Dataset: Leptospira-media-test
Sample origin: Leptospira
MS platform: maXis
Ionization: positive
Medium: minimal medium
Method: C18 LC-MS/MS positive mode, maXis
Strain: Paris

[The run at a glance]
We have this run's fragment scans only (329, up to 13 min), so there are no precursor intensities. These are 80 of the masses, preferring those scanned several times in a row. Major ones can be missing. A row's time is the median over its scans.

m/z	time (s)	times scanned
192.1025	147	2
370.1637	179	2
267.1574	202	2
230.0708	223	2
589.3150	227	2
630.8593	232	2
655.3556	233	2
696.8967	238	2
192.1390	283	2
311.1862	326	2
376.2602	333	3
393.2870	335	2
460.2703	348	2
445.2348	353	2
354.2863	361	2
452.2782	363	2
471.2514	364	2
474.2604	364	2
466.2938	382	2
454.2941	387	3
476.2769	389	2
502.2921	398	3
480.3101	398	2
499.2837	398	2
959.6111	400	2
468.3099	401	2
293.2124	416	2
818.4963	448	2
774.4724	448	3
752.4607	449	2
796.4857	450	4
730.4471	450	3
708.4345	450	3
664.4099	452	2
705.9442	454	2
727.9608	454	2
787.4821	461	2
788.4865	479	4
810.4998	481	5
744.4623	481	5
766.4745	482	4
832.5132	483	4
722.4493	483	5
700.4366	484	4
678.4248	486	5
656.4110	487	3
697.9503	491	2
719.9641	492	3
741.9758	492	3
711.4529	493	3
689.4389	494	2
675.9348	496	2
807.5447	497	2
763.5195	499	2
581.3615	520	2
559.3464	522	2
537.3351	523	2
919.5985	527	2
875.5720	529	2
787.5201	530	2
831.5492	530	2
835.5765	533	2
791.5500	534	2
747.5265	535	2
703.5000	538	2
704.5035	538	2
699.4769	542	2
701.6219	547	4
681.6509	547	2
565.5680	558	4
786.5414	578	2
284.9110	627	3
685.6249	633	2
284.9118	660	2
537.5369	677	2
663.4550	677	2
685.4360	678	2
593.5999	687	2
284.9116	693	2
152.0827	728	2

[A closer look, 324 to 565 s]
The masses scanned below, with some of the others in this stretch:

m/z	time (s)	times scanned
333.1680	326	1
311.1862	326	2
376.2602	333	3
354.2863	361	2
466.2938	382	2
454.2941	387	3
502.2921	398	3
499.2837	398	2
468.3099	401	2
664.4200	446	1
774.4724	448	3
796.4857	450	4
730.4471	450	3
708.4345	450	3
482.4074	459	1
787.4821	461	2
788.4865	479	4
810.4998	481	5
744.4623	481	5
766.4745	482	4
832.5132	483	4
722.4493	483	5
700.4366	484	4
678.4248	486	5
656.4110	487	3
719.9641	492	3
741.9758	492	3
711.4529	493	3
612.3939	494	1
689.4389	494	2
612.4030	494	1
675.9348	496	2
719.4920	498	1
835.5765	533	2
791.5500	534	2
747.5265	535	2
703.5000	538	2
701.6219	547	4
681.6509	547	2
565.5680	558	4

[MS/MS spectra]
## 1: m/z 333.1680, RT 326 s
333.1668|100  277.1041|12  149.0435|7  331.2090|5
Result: Best ion formula, uncertain: C17H26NaO5+. Confidence 0.90.
Peaks:
- m/z 149.0435 C5H9O5+
- m/z 277.1041 C13H18NaO5+
- m/z 333.1668 precursor

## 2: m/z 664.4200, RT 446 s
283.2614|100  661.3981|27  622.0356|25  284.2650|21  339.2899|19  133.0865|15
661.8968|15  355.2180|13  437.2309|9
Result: Ranked ion formulas (unconfirmed): C33H63NO10P+ 0.20. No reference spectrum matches.

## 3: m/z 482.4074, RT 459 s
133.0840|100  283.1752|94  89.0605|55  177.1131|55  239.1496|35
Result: C25H56NO7+; most likely C25H52O7 as [M+NH4]+. No structure assigned. Confidence 0.98. Class: Organooxygen compounds.
Peaks:
- m/z 239.1496 C10H23O6+
- m/z 283.1752 C12H27O7+
Chance of each structure for C25H52O7 [M+NH4]+:
- CCCCCCCCCCCCCOCCOCCOCCOCCOCCOCCO: 0.50
- other: 0.50

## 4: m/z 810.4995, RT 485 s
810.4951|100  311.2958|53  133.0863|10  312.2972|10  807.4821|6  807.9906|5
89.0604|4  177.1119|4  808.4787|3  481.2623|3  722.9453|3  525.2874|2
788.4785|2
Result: Small ions: 89.0604 C4H9O2+. Formula: undetermined. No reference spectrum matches.

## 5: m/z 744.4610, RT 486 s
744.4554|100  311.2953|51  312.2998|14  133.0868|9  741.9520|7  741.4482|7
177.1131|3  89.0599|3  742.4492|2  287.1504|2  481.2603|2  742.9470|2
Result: Small ions: 89.0599 C4H9O2+. Formula: undetermined. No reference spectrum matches.

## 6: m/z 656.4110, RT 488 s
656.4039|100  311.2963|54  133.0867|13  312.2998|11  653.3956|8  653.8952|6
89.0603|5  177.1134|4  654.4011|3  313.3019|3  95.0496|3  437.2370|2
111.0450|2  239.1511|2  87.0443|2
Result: Small ions: 89.0603 C4H9O2+. Formula: undetermined. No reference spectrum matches.

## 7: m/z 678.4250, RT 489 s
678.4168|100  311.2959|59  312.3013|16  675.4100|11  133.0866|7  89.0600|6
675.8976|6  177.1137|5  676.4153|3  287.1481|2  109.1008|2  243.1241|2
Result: Small ions: 89.0600 C4H9O2+. Formula: undetermined. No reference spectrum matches.

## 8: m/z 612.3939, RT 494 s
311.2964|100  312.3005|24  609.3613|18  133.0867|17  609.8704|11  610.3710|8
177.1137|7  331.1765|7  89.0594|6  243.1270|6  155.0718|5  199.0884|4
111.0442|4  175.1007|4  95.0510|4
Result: Small ions: 89.0594 C4H9O2+. Formula: undetermined. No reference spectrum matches.

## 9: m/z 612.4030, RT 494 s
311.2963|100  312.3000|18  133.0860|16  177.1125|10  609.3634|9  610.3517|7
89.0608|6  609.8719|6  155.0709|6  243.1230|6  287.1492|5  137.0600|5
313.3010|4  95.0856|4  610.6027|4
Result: Small ions: 155.0709 C8H11O3+. Formula: undetermined. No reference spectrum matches.

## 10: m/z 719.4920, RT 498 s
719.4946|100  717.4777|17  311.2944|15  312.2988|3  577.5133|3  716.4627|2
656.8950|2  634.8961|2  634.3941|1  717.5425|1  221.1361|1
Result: Ion formula C36H72NaO12+; adduct and structure open. Another ion of the same compound would help confirm this.

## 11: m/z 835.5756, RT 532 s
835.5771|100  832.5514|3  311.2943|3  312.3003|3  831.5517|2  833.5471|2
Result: Best ion formula, uncertain: C42H84NaO14+.

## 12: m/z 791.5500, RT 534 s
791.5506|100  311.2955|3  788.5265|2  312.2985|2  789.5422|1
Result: Ion formula C40H80NaO13+; adduct and structure open. Another ion of the same compound would help confirm this.

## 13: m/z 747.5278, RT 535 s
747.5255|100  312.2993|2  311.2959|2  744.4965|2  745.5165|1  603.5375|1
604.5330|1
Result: Best ion formula, uncertain: C38H76NaO12+. Another ion of the same compound would help confirm this.

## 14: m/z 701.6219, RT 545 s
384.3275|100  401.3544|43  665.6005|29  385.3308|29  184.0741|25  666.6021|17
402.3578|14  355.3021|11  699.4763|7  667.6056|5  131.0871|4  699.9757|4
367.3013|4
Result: Mass differences fit 2 H2O to 665.6005. Ranked ion formulas (unconfirmed): C44H81N2O4+ 0.10. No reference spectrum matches.

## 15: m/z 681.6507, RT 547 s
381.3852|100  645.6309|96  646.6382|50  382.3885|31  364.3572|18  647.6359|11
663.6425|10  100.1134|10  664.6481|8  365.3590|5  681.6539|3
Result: [M+H]+ of C42H84N2O4; a weak lead is CCCCCCC(O)CCCCCCCCCCC(=O)NCCCCCCNC(=O)CCCCCCCCCCC(O)CCCCCC or something close to it. Confidence 0.51. Class: Fatty Acyls.
Peaks:
- m/z 364.3572 C24H46NO+
- m/z 381.3852 C24H49N2O+
- m/z 645.6309 C42H81N2O2+
- m/z 663.6425 C42H83N2O3+
- m/z 681.6539 precursor

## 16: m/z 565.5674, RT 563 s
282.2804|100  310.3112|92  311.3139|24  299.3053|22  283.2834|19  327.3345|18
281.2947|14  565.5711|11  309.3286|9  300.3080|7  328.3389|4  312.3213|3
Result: [M+H]+ of C36H72N2O2; probably N-[2-(hexadecanoylamino)ethyl]octadecanamide, CCCCCCCCCCCCCCCCCC(=O)NCCNC(=O)CCCCCCCCCCCCCCC or a near isomer. Confidence 0.73. Class: Fatty Acyls.
Peaks:
- m/z 281.2947 C18H37N2+
- m/z 282.2804 C18H36NO+
- m/z 299.3053 C18H39N2O+
- m/z 310.3112 C20H40NO+
- m/z 565.5711 precursor

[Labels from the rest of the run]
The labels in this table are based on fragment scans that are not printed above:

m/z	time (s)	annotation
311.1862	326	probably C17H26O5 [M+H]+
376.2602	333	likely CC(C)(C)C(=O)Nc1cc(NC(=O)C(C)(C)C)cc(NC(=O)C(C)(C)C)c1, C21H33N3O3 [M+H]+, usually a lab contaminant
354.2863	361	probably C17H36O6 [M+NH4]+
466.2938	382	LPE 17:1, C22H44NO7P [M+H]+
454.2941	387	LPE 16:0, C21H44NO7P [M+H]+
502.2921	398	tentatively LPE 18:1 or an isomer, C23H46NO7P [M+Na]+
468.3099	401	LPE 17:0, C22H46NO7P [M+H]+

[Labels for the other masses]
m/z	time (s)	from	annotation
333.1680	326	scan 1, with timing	probably [M+Na]+ of the molecule that gives 311.1862 (C17H26O5)
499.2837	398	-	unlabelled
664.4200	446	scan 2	unlabelled
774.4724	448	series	probably an ethoxylated polymer, one of a series 44.026 Da apart in neutral mass
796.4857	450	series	probably an ethoxylated polymer, one of a series 44.026 Da apart in neutral mass
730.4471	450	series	probably an ethoxylated polymer, one of a series 44.026 Da apart in neutral mass
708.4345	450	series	probably an ethoxylated polymer, one of a series 44.026 Da apart in neutral mass
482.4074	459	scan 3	probably C25H52O7 [M+NH4]+
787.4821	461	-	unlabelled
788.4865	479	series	probably an ethoxylated polymer, one of a series 44.026 Da apart in neutral mass
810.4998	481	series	probably an ethoxylated polymer, one of a series 44.026 Da apart in neutral mass
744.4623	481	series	probably an ethoxylated polymer, one of a series 44.026 Da apart in neutral mass
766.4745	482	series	probably an ethoxylated polymer, one of a series 44.026 Da apart in neutral mass
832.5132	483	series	probably an ethoxylated polymer, one of a series 44.026 Da apart in neutral mass
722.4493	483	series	probably an ethoxylated polymer, one of a series 44.026 Da apart in neutral mass
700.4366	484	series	probably an ethoxylated polymer, one of a series 44.026 Da apart in neutral mass
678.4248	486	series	probably an ethoxylated polymer, one of a series 44.026 Da apart in neutral mass
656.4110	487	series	probably an ethoxylated polymer, one of a series 44.026 Da apart in neutral mass
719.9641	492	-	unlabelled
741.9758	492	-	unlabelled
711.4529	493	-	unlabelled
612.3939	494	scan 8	unlabelled
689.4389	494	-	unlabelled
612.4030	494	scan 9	unlabelled
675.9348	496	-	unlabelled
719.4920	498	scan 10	probably C36H72NaO12+
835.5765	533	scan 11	tentatively C42H84NaO14+
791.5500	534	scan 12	probably C40H80NaO13+
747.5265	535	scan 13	tentatively C38H76NaO12+
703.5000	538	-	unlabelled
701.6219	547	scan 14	unlabelled
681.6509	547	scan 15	tentatively CCCCCCC(O)CCCCCCCCCCC(=O)NCCCCCCNC(=O)CCCCCCCCCCC(O)CCCCCC or an isomer, C42H84N2O4 [M+H]+, usually a lab contaminant
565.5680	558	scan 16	likely N-[2-(hexadecanoylamino)ethyl]octadecanamide or an isomer, C36H72N2O2 [M+H]+, usually a lab contaminant

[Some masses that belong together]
- At 326 s, 2 masses probably come from one molecule, C17H26O5: 311.1862 [M+H]+ and 333.1680 [M+Na]+.